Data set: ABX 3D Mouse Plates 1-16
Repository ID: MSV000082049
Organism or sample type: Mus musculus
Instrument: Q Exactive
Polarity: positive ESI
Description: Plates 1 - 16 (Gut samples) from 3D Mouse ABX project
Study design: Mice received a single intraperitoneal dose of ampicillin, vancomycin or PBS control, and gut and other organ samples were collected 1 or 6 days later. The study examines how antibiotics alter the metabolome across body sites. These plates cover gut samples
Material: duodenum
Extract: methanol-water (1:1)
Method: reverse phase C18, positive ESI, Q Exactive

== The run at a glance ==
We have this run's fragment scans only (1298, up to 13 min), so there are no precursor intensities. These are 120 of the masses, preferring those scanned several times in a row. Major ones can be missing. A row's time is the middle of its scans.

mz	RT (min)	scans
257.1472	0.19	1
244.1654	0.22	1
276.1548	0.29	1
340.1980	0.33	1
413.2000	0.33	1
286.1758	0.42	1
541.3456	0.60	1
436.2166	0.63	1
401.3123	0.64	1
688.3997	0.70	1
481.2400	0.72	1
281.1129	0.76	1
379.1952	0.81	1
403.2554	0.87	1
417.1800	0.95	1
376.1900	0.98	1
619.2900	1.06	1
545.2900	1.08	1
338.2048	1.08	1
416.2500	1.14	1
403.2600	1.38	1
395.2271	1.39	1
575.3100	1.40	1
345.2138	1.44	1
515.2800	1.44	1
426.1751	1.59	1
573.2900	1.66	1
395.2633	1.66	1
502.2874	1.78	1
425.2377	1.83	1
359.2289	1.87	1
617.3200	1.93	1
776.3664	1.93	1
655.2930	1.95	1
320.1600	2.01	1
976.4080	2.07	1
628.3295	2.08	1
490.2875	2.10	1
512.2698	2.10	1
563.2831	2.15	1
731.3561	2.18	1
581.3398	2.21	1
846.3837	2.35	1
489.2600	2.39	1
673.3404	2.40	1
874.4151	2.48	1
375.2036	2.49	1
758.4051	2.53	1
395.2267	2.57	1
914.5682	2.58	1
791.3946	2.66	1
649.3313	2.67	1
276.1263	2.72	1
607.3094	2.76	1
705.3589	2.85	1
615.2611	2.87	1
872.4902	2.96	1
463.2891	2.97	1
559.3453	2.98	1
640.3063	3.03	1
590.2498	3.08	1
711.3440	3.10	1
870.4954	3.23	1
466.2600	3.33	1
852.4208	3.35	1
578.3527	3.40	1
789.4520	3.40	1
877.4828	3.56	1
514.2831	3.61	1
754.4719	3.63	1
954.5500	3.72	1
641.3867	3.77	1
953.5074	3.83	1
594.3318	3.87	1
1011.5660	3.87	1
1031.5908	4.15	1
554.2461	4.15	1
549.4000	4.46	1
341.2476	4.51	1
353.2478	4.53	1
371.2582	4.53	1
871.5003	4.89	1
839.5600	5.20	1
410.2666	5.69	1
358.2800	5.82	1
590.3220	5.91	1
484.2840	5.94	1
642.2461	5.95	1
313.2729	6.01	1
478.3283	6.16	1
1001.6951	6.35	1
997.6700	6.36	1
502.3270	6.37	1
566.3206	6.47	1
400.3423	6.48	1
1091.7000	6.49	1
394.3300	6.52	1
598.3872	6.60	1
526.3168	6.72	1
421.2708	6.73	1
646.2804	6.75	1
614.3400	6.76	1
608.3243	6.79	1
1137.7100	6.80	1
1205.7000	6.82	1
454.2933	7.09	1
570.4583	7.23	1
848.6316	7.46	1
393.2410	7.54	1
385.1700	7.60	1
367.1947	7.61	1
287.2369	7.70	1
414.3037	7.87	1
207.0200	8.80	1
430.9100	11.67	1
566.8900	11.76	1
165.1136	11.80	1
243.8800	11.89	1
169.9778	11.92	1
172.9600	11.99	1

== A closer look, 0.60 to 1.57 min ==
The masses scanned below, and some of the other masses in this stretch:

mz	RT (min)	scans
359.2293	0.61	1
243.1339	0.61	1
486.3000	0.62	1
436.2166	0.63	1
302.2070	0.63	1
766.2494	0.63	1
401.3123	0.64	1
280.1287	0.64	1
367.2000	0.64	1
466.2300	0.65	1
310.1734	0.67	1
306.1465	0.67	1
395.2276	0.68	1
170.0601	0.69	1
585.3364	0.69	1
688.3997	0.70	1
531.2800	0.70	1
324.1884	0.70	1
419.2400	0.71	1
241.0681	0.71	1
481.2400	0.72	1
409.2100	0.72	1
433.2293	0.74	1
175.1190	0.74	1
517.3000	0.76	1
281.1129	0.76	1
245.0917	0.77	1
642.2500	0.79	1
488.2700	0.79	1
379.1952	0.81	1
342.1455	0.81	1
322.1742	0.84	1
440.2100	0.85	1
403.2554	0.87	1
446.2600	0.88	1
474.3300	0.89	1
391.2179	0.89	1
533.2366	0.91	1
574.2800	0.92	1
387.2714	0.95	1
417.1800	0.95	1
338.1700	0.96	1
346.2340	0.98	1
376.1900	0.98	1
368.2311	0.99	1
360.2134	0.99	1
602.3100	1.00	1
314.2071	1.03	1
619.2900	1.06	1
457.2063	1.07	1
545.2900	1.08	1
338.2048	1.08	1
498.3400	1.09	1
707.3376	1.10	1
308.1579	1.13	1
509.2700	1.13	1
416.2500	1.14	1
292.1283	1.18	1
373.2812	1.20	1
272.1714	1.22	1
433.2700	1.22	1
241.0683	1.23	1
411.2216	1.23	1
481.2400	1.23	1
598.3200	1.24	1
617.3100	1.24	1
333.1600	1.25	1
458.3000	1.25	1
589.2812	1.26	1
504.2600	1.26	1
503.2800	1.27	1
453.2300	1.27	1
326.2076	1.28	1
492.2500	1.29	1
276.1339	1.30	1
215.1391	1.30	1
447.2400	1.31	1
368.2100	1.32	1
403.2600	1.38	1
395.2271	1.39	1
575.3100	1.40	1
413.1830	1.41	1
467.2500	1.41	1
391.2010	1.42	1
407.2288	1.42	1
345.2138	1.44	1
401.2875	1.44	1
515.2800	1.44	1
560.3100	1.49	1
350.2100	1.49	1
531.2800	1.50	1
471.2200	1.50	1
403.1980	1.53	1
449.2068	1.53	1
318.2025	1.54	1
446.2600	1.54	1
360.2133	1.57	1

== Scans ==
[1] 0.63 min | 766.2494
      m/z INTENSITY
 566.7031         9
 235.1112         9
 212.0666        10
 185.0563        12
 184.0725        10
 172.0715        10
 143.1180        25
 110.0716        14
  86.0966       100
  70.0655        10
Best ion formula, uncertain: C27H44N9O13S2+. This scan alone may not settle the call.
Peaks:
- 172.0715: C6H10N3O3+
- 143.1180: C7H15N2O+
- 110.0716: C5H8N3+
- 86.0966: C5H12N+
- 70.0655: C4H8N+

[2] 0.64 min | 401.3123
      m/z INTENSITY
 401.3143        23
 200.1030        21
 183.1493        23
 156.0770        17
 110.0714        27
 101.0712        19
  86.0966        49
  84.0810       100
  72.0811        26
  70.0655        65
Best ion formula, uncertain: C20H41N4O4+.
Peaks:
- 401.3143: C20H41N4O4+ precursor
- 200.1030: C8H14N3O3+
- 183.1493: C10H19N2O+
- 156.0770: C6H10N3O2+
- 110.0714: C5H8N3+
- 101.0712: C4H9N2O+
- 86.0966: C5H12N+
- 84.0810: C5H10N+
- 72.0811: C4H10N+
- 70.0655: C4H8N+

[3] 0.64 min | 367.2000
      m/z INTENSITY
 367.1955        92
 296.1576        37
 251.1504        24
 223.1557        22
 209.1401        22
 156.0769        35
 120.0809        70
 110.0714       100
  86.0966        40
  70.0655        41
Fragments with one fitting formula: 156.0769 C6H10N3O2+, 120.0809 C8H10N+, 110.0714 C5H8N3+, 86.0966 C5H12N+, 70.0655 C4H8N+. Commonly read as 120.0809 (phenylalanine immonium), 110.0714 (histidine immonium), 86.0966 (leucine or isoleucine immonium), though other structures fit.

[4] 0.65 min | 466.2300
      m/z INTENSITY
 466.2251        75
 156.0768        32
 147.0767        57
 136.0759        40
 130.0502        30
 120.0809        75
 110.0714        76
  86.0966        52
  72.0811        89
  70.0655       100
Fragments with one fitting formula: 156.0768 C6H10N3O2+, 147.0767 C5H11N2O3+, 136.0759 C8H10NO+, 130.0502 C5H8NO3+, 120.0809 C8H10N+, 110.0714 C5H8N3+, 86.0966 C5H12N+, 72.0811 C4H10N+, 70.0655 C4H8N+. Commonly read as 136.0759 (tyrosine immonium), 120.0809 (phenylalanine immonium), 110.0714 (histidine immonium), though other structures fit. Tentative formulas, best first: C21H32N5O7+, score 0.26.

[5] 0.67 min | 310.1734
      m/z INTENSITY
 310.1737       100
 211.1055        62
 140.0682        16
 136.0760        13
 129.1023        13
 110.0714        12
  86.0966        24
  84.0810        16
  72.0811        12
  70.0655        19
Likely formula C13H25N3O4 ([M+Na]+, ion C13H25N3NaO4+).
Peaks:
- 310.1737: C13H25N3NaO4+ precursor
- 211.1055: C8H16N2NaO3+ loss of C5H9NO
- 140.0682: C5H11NNaO2+ loss of C8H14N2O2
- 136.0760: C8H10NO+
- 110.0714: C5H8N3+
- 86.0966: C5H12N+
- 84.0810: C5H10N+
- 72.0811: C4H10N+
- 70.0655: C4H8N+
Candidates for C13H25N3O4 [M+Na]+, with the chance of each:
- Gly-Ile-Val, CCC(C)C(NC(=O)CN)C(=O)NC(C(=O)O)C(C)C 0.13
- Gly-Leu-Val, CC(C)CC(NC(=O)CN)C(=O)NC(C(=O)O)C(C)C 0.04
- Ile-Gly-Val, CCC(C)C(N)C(=O)NCC(=O)NC(C(=O)O)C(C)C 0.03
- not listed 0.80

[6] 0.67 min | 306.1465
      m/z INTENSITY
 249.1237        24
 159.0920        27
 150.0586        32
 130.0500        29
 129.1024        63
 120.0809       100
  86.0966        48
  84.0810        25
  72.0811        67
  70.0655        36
Best ion formula, uncertain: C15H20N3O4+.
Peaks:
- 249.1237: C13H17N2O3+ loss of C2H3NO
- 159.0920: C10H11N2+ loss of C5H9NO4
- 130.0500: C5H8NO3+ loss of C10H12N2O
- 120.0809: C8H10N+ loss of C7H10N2O4
- 86.0966: C5H12N+
- 84.0810: C5H10N+
- 72.0811: C4H10N+
- 70.0655: C4H8N+

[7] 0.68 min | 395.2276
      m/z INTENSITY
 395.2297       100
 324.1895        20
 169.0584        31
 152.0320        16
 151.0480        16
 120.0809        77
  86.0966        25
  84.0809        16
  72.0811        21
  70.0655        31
Best ion formula, uncertain: C19H31N4O5+. This scan alone may not settle the call.
Peaks:
- 395.2297: C19H31N4O5+ precursor
- 120.0809: C8H10N+
- 86.0966: C5H12N+
- 84.0809: C5H10N+
- 72.0811: C4H10N+
- 70.0655: C4H8N+
Candidates for C19H30N4O5 [M+H]+, with the chance of each:
- FTK, CC(O)C(NC(=O)C(N)Cc1ccccc1)C(=O)NC(CCCCN)C(=O)O 0.07
- threonylphenylalanyllysine, CC(O)C(N)C(=O)NC(Cc1ccccc1)C(=O)NC(CCCCN)C(=O)O 0.03
- not listed 0.90

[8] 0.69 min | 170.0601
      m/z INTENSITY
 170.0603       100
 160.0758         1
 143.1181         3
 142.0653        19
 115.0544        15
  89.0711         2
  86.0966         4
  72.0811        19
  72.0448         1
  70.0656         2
Ion formula C11H8NO+; adduct and structure open.
Peaks:
- 170.0603: C11H8NO+ precursor
- 142.0653: C10H8N+ loss of CO
- 115.0544: C9H7+ loss of C2HNO

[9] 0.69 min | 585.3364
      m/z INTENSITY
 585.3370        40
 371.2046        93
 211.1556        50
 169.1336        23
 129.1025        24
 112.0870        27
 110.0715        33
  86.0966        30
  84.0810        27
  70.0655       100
Likely formula C25H44N8O8 ([M+H]+, ion C25H45N8O8+). Likely class: Polypeptides.
Peaks:
- 585.3370: C25H45N8O8+ precursor
- 371.2046: C15H27N6O5+
- 211.1556: C10H19N4O+
- 169.1336: C9H17N2O+
- 112.0870: C5H10N3+
- 110.0715: C5H8N3+
- 86.0966: C5H12N+
- 84.0810: C5H10N+
- 70.0655: C4H8N+

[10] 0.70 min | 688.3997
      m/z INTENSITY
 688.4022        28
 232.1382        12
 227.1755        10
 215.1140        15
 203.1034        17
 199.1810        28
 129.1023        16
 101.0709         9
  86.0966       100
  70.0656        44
Likely formula C29H53N9O10 ([M+H]+, ion C29H54N9O10+).
Peaks:
- 688.4022: C29H54N9O10+ precursor
- 227.1755: C12H23N2O2+
- 215.1140: C8H15N4O3+
- 199.1810: C11H23N2O+
- 101.0709: C4H9N2O+
- 86.0966: C5H12N+
- 70.0656: C4H8N+

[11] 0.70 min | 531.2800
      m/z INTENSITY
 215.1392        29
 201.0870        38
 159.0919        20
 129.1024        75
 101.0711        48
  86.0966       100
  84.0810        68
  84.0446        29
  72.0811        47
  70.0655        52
Fragments with one fitting formula: 159.0919 C10H11N2+, 101.0711 C4H9N2O+, 86.0966 C5H12N+, 84.0810 C5H10N+, 84.0446 C4H6NO+, 72.0811 C4H10N+, 70.0655 C4H8N+. Commonly read as 159.0919 (tryptophan immonium), 86.0966 (leucine or isoleucine immonium), 84.0810 (lysine or pipecolate immonium), though other structures fit.

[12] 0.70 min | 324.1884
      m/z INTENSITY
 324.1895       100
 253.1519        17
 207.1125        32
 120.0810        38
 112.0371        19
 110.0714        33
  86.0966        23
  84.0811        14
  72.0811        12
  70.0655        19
Best ion formula, uncertain: C14H27N3NaO4+.
Peaks:
- 324.1895: C14H27N3NaO4+ precursor
- 253.1519: C11H22N2NaO3+ loss of C3H5NO
- 207.1125: C11H15N2O2+
- 120.0810: C8H10N+
- 112.0371: C3H7NNaO2+
- 110.0714: C5H8N3+
- 86.0966: C5H12N+
- 84.0811: C5H10N+
- 72.0811: C4H10N+
- 70.0655: C4H8N+

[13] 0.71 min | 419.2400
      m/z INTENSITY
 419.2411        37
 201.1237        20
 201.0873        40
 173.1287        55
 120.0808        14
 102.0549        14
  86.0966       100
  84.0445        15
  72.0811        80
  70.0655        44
Likely formula C20H30N6O4 ([M+H]+, ion C20H31N6O4+). This scan alone may not settle the call.
Peaks:
- 419.2411: C20H31N6O4+ precursor
- 201.1237: C9H17N2O3+
- 201.0873: C8H13N2O4+
- 173.1287: C8H17N2O2+
- 120.0808: C8H10N+
- 102.0549: C4H8NO2+
- 86.0966: C5H12N+
- 84.0445: C4H6NO+
- 72.0811: C4H10N+
- 70.0655: C4H8N+
Candidates for C20H30N6O4 [M+H]+, with the chance of each:
- Pro-Arg-Phe, NC(N)=NCCCC(NC(=O)C1CCCN1)C(=O)NC(Cc1ccccc1)C(=O)O 0.16
- not listed 0.84

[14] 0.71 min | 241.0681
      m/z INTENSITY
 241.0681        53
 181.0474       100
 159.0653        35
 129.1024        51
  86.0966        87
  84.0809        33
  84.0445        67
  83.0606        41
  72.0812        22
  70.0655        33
Losses from the precursor: C2H4O2 to 181.0474. Fragments with one fitting formula: 84.0445 C4H6NO+, 83.0606 C4H7N2+, 70.0655 C4H8N+. Commonly read as 84.0445 (glutamate or glutamine fragment), 70.0655 (proline immonium), though other structures fit.

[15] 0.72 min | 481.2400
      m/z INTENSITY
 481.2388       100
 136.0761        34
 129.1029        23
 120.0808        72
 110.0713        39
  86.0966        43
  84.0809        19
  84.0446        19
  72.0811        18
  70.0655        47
Best ion formula, uncertain: C19H34N6NaO7+. This ion alone may not settle the call.
Peaks:
- 481.2388: C19H34N6NaO7+ precursor
- 136.0761: C8H10NO+
- 120.0808: C8H10N+
- 110.0713: C5H8N3+
- 86.0966: C5H12N+
- 84.0809: C5H10N+
- 84.0446: C4H6NO+
- 72.0811: C4H10N+
- 70.0655: C4H8N+

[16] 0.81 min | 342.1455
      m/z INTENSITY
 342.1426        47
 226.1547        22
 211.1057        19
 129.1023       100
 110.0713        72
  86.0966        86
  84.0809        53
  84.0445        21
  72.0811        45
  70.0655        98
Fragments with one fitting formula: 110.0713 C5H8N3+, 86.0966 C5H12N+, 84.0809 C5H10N+, 84.0445 C4H6NO+, 72.0811 C4H10N+, 70.0655 C4H8N+. Commonly read as 110.0713 (histidine immonium), 86.0966 (leucine or isoleucine immonium), 84.0809 (lysine or pipecolate immonium), though other structures fit. Tentative formulas, best first: C18H20N3O4+, score 0.12.

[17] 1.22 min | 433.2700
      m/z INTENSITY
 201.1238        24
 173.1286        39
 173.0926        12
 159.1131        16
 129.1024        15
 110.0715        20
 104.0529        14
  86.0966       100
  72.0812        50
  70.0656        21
Tentative formulas, best first: C24H37N2O5+, score 0.73. If C24H37N2O5+: peaks explained: 201.1238 C9H17N2O3+, 173.1286 C8H17N2O2+, 173.0926 C7H13N2O3+, 159.1131 C7H15N2O2+, 86.0966 C5H12N+, 72.0812 C4H10N+, 70.0656 C4H8N+.

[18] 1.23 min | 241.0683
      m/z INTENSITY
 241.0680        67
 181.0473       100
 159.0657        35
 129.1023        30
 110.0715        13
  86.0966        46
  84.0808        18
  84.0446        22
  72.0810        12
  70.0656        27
Losses from the precursor: C2H4O2 to 181.0473. Fragments with one fitting formula: 159.0657 C7H11O4+, 110.0715 C5H8N3+, 84.0446 C4H6NO+, 70.0656 C4H8N+. Commonly read as 84.0446 (glutamate or glutamine fragment), 70.0656 (proline immonium), though other structures fit.

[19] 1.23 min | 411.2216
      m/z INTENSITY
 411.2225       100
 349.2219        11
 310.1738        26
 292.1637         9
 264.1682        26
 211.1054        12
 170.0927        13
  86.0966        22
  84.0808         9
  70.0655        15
Likely formula C17H32N4O6 ([M+Na]+, ion C17H32N4NaO6+).
Peaks:
- 411.2225: C17H32N4NaO6+ precursor
- 349.2219: C16H30N4NaO3+ loss of CH2O3
- 310.1738: C13H25N3NaO4+ loss of C4H7NO2
- 292.1637: C13H23N3NaO3+ loss of C4H9NO3
- 264.1682: C12H23N3NaO2+ loss of C5H9NO4
- 211.1054: C8H16N2NaO3+
- 170.0927: C7H12N3O2+
- 86.0966: C5H12N+
- 84.0808: C5H10N+
- 70.0655: C4H8N+

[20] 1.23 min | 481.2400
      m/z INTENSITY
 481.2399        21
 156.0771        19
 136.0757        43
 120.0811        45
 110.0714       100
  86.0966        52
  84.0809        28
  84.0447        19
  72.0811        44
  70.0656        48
Fragments with one fitting formula: 156.0771 C6H10N3O2+, 136.0757 C8H10NO+, 120.0811 C8H10N+, 110.0714 C5H8N3+, 86.0966 C5H12N+, 84.0809 C5H10N+, 84.0447 C4H6NO+, 72.0811 C4H10N+, 70.0656 C4H8N+. Commonly read as 136.0757 (tyrosine immonium), 120.0811 (phenylalanine immonium), 110.0714 (histidine immonium), though other structures fit.

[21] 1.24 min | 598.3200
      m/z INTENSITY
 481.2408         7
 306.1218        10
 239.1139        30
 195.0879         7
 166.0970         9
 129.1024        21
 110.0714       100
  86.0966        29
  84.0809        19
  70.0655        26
Likely formula C26H43N7O9 ([M+H]+, ion C26H44N7O9+).
Peaks:
- 481.2408: C21H33N6O7+ loss of C5H11NO2
- 239.1139: C10H15N4O3+
- 195.0879: C8H11N4O2+
- 166.0970: C8H12N3O+
- 110.0714: C5H8N3+
- 86.0966: C5H12N+
- 84.0809: C5H10N+
- 70.0655: C4H8N+

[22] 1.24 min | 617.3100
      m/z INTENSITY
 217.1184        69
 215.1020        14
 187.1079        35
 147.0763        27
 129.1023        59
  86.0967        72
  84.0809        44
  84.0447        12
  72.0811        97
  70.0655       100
Fragments with one fitting formula: 147.0763 C5H11N2O3+, 86.0967 C5H12N+, 84.0809 C5H10N+, 84.0447 C4H6NO+, 72.0811 C4H10N+, 70.0655 C4H8N+. Commonly read as 86.0967 (leucine or isoleucine immonium), 84.0809 (lysine or pipecolate immonium), 70.0655 (proline immonium), though other structures fit. Tentative formulas, best first: C21H45N8O13+, score 0.11; C29H49N2O10S+, score 0.10.

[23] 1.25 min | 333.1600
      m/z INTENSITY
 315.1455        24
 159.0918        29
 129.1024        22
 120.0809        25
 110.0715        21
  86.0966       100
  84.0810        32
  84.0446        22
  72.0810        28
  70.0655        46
Tentative formulas, best first: C21H21N2O2+, score 0.67; C13H25N4O4S+, score 0.32. The first would be C21H20N2O2 as [M+H]+. If C21H21N2O2+: assigned product ions: 159.0918 C10H11N2+, 120.0809 C8H10N+, 86.0966 C5H12N+, 84.0810 C5H10N+, 84.0446 C4H6NO+, 72.0810 C4H10N+, 70.0655 C4H8N+.

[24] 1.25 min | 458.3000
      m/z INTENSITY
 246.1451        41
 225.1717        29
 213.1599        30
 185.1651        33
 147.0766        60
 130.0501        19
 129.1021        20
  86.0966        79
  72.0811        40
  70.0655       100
Fragments with one fitting formula: 147.0766 C5H11N2O3+, 130.0501 C5H8NO3+, 86.0966 C5H12N+, 72.0811 C4H10N+, 70.0655 C4H8N+. Commonly read as 86.0966 (leucine or isoleucine immonium), 70.0655 (proline immonium), though other structures fit.

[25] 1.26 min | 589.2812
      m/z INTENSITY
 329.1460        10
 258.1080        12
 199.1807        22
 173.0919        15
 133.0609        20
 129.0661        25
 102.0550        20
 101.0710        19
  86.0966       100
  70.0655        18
Likely formula C24H40N6O11 ([M+H]+, ion C24H41N6O11+). This scan alone may not settle the call.
Peaks:
- 258.1080: C10H16N3O5+
- 199.1807: C11H23N2O+
- 173.0919: C7H13N2O3+
- 133.0609: C4H9N2O3+
- 129.0661: C5H9N2O2+
- 102.0550: C4H8NO2+
- 101.0710: C4H9N2O+
- 86.0966: C5H12N+
- 70.0655: C4H8N+

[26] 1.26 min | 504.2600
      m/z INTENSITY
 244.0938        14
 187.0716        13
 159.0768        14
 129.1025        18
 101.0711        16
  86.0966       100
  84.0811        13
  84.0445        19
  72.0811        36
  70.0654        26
Fragments with one fitting formula: 159.0768 C6H11N2O3+, 101.0711 C4H9N2O+, 86.0966 C5H12N+, 84.0811 C5H10N+, 84.0445 C4H6NO+, 72.0811 C4H10N+, 70.0654 C4H8N+. Commonly read as 86.0966 (leucine or isoleucine immonium), 84.0445 (glutamate or glutamine fragment), 70.0654 (proline immonium), though other structures fit.

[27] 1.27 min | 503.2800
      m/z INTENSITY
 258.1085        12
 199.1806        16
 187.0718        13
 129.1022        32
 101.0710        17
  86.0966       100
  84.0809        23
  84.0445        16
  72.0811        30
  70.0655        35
Fragments with one fitting formula: 101.0710 C4H9N2O+, 86.0966 C5H12N+, 84.0809 C5H10N+, 84.0445 C4H6NO+, 72.0811 C4H10N+, 70.0655 C4H8N+. Commonly read as 86.0966 (leucine or isoleucine immonium), 84.0809 (lysine or pipecolate immonium), 84.0445 (glutamate or glutamine fragment), though other structures fit.

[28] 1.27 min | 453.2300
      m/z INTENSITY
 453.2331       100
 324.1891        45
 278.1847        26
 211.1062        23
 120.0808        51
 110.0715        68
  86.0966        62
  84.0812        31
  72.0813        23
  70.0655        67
Best ion formula, uncertain: C19H34N4NaO7+. This ion alone may not settle the call.
Peaks:
- 453.2331: C19H34N4NaO7+ precursor
- 324.1891: C14H27N3NaO4+ loss of C5H7NO3
- 278.1847: C13H25N3NaO2+ loss of C6H9NO5
- 211.1062: C8H16N2NaO3+
- 120.0808: C8H10N+
- 110.0715: C5H8N3+
- 86.0966: C5H12N+
- 84.0812: C5H10N+
- 72.0813: C4H10N+
- 70.0655: C4H8N+

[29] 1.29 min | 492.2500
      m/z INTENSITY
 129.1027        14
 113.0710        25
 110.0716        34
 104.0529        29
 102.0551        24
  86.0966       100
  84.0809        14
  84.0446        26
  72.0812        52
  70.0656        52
Best ion formula, uncertain: C20H38N5O7S+. This scan alone may not settle the call.
Peaks:
- 113.0710: C5H9N2O+
- 110.0716: C5H8N3+
- 104.0529: C4H10NS+
- 102.0551: C4H8NO2+
- 86.0966: C5H12N+
- 84.0809: C5H10N+
- 84.0446: C4H6NO+
- 72.0812: C4H10N+
- 70.0656: C4H8N+

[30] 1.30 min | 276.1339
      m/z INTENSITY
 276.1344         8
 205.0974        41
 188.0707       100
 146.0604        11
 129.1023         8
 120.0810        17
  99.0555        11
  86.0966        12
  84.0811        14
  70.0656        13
Likely Alanyl-tryptophan, CC(N)C(=O)NC(Cc1c[nH]c2ccccc12)C(=O)O or a close isomer (C14H17N3O3, [M+H]+). Likely class: Carboxylic acids and derivatives.
Peaks:
- 276.1344: C14H18N3O3+ precursor
- 205.0974: C11H13N2O2+ loss of C3H5NO
- 188.0707: C11H10NO2+ loss of C3H8N2O
- 146.0604: C9H8NO+ loss of C5H10N2O2
- 120.0810: C8H10N+ loss of C6H8N2O3
- 99.0555: C4H7N2O+ loss of C10H11NO2
- 86.0966: C5H12N+ loss of C9H6N2O3
- 84.0811: C5H10N+ loss of C9H8N2O3
- 70.0656: C4H8N+

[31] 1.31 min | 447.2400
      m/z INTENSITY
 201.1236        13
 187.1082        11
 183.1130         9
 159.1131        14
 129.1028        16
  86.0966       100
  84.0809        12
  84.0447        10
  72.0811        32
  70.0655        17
Fragments with one fitting formula: 159.1131 C7H15N2O2+, 86.0966 C5H12N+, 84.0809 C5H10N+, 84.0447 C4H6NO+, 72.0811 C4H10N+, 70.0655 C4H8N+. Commonly read as 86.0966 (leucine or isoleucine immonium), 70.0655 (proline immonium), though other structures fit.

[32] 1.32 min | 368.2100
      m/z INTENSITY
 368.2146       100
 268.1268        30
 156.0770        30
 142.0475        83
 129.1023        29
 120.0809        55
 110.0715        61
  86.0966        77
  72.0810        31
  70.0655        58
Fragments with one fitting formula: 156.0770 C6H10N3O2+, 120.0809 C8H10N+, 110.0715 C5H8N3+, 86.0966 C5H12N+, 72.0810 C4H10N+, 70.0655 C4H8N+. Commonly read as 120.0809 (phenylalanine immonium), 110.0715 (histidine immonium), 86.0966 (leucine or isoleucine immonium), though other structures fit.

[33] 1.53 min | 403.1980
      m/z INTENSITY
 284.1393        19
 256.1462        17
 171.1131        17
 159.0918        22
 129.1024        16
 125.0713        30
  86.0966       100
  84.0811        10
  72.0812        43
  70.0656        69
Likely CC(O)C(NC(=O)C(Cc1c[nH]c2ccccc12)NC(=O)C1CCCN1)C(=O)O or a close isomer (C20H26N4O5, [M+H]+). Likely class: Carboxylic acids and derivatives.
Peaks:
- 284.1393: C16H18N3O2+ loss of C4H9NO3
- 256.1462: C17H20O2+•
- 171.1131: C8H15N2O2+
- 159.0918: C10H11N2+
- 125.0713: C6H9N2O+
- 86.0966: C5H12N+
- 84.0811: C5H10N+
- 72.0812: C4H10N+
- 70.0656: C4H8N+

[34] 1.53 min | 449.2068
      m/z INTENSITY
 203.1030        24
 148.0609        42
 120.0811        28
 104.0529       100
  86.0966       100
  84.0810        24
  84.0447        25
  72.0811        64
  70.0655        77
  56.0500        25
Best ion formula, uncertain: C18H33N4O7S+. This scan alone may not settle the call.
Peaks:
- 203.1030: C8H15N2O4+
- 148.0609: C5H10NO4+
- 120.0811: C8H10N+
- 104.0529: C4H10NS+
- 86.0966: C5H12N+
- 84.0810: C5H10N+
- 84.0447: C4H6NO+
- 72.0811: C4H10N+
- 70.0655: C4H8N+
- 56.0500: C3H6N+

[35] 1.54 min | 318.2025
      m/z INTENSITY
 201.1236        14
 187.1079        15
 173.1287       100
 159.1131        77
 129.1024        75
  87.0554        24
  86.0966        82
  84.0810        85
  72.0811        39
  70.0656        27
Likely formula C14H27N3O5 ([M+H]+, ion C14H28N3O5+). Likely class: Carboxylic acids and derivatives.
Peaks:
- 201.1236: C9H17N2O3+ loss of C5H11NO2
- 187.1079: C8H15N2O3+ loss of C6H13NO2
- 173.1287: C8H17N2O2+ loss of C6H11NO3
- 159.1131: C7H15N2O2+ loss of C7H13NO3
- 87.0554: C3H7N2O+
- 86.0966: C5H12N+
- 84.0810: C5H10N+
- 72.0811: C4H10N+
- 70.0656: C4H8N+
Candidates for C14H27N3O5 [M+H]+, with the chance of each:
- Ser-Val-Ile, CCC(C)C(NC(=O)C(NC(=O)C(N)CO)C(C)C)C(=O)O 0.20
- Ser-Val-Leu, CC(C)CC(NC(=O)C(NC(=O)C(N)CO)C(C)C)C(=O)O 0.15
- Ser-Leu-Val, CC(C)CC(NC(=O)C(N)CO)C(=O)NC(C(=O)O)C(C)C 0.07
- not listed 0.58

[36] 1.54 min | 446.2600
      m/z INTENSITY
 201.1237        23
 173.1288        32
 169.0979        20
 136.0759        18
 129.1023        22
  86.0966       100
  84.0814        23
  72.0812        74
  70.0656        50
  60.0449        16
Likely formula C19H35N5O7 ([M+H]+, ion C19H36N5O7+). This scan alone may not settle the call.
Peaks:
- 201.1237: C9H17N2O3+
- 173.1288: C8H17N2O2+
- 169.0979: C8H13N2O2+
- 136.0759: C8H10NO+
- 86.0966: C5H12N+
- 84.0814: C5H10N+
- 72.0812: C4H10N+
- 70.0656: C4H8N+
- 60.0449: C2H6NO+
Candidates for C19H35N5O7 [M+H]+, with the chance of each:
- CC(C)CC(NC(=O)C(CO)NC(=O)C(CCC(N)=O)NC(=O)C(N)C(C)C)C(=O)O (in silico) 0.08
- CCC(C)C(NC(=O)C(CO)NC(=O)C(CCC(N)=O)NC(=O)C(N)C(C)C)C(=O)O (in silico) 0.04
- not listed 0.88

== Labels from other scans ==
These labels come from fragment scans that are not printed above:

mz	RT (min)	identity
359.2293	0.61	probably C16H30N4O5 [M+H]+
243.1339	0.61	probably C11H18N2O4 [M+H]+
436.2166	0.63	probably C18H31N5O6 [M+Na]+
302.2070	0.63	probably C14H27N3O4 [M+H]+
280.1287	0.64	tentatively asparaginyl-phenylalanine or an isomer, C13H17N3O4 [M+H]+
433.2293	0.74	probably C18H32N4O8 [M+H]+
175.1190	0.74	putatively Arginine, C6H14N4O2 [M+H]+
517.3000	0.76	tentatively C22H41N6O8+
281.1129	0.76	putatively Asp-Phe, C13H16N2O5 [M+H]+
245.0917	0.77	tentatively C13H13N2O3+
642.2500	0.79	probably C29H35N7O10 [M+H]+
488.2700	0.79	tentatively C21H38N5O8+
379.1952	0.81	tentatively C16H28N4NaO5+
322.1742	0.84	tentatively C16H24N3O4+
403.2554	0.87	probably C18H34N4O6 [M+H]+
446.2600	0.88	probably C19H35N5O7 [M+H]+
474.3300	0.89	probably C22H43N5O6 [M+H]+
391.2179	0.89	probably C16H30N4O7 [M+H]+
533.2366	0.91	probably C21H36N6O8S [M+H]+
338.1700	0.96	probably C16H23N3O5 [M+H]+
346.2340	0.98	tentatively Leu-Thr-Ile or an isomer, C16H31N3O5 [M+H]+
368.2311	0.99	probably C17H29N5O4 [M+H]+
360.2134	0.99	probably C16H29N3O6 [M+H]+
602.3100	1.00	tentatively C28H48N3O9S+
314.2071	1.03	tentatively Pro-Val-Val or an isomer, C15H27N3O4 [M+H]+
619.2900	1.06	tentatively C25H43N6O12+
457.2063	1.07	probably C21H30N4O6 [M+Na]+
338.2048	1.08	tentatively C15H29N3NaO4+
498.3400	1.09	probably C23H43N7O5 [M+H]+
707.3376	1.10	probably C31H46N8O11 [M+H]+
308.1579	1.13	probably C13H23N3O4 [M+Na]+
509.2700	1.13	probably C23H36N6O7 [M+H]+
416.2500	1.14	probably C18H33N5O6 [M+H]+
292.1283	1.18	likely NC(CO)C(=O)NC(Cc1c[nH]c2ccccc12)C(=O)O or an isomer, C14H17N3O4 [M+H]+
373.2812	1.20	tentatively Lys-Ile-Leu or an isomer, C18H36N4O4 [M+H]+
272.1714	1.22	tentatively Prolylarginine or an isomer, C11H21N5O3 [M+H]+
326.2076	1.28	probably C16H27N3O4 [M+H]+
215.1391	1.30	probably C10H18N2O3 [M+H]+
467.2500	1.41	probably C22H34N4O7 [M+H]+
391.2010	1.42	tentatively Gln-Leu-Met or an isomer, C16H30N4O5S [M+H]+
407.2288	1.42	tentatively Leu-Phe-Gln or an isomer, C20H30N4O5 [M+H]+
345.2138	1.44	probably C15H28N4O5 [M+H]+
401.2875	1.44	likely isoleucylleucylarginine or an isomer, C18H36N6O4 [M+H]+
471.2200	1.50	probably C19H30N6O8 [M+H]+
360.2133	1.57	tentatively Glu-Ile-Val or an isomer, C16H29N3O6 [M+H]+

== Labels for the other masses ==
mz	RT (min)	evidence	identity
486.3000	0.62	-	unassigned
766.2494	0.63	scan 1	tentatively C27H44N9O13S2+
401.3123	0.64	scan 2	tentatively C20H41N4O4+
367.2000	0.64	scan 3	unassigned
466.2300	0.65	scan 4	unassigned
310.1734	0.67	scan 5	probably C13H25N3O4 [M+Na]+
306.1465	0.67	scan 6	tentatively C15H20N3O4+
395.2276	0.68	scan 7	tentatively C19H31N4O5+
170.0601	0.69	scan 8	C11H8NO+
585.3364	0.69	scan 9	probably C25H44N8O8 [M+H]+
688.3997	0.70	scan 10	probably C29H53N9O10 [M+H]+
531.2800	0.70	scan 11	unassigned
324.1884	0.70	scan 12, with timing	probably [M+Na]+ of the molecule that gives 302.2070 (C14H27N3O4)
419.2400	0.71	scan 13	probably C20H30N6O4 [M+H]+
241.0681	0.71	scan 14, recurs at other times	unassigned (perhaps background, or a peak's tail)
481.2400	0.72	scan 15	tentatively C19H34N6NaO7+
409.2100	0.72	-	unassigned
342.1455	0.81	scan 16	unassigned
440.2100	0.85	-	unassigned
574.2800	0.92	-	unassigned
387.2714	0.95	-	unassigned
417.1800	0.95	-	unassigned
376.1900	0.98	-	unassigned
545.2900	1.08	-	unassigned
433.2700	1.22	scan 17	unassigned
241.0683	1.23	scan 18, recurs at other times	unassigned (perhaps background, or a peak's tail)
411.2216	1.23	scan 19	probably C17H32N4O6 [M+Na]+
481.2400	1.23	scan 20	unassigned
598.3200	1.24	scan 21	probably C26H43N7O9 [M+H]+
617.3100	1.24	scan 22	unassigned
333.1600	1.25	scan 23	unassigned
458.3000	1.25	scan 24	unassigned
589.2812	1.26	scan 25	probably C24H40N6O11 [M+H]+
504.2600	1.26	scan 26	unassigned
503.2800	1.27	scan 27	unassigned
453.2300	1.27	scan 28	tentatively C19H34N4NaO7+
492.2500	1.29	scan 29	tentatively C20H38N5O7S+
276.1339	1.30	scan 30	likely Alanyl-tryptophan or an isomer, C14H17N3O3 [M+H]+
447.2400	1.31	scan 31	unassigned
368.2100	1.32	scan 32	unassigned
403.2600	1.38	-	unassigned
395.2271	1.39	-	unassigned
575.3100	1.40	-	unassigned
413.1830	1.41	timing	probably [M+Na]+ of the molecule that gives 391.2010 (tentatively Gln-Leu-Met or an isomer)
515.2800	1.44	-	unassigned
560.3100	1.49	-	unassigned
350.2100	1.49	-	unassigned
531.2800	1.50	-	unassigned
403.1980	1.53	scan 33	likely CC(O)C(NC(=O)C(Cc1c[nH]c2ccccc12)NC(=O)C1CCCN1)C(=O)O or an isomer, C20H26N4O5 [M+H]+
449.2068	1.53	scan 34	tentatively C18H33N4O7S+
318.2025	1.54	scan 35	probably C14H27N3O5 [M+H]+
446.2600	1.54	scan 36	probably C19H35N5O7 [M+H]+

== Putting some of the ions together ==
- At 0.63 min, 2 masses probably come from one molecule, C14H27N3O4: 302.2070 [M+H]+ and 324.1884 [M+Na]+.
- At 1.42 min, 2 masses probably come from one molecule, tentatively Gln-Leu-Met or an isomer (C16H30N4O5S): 391.2010 [M+H]+ and 413.1830 [M+Na]+.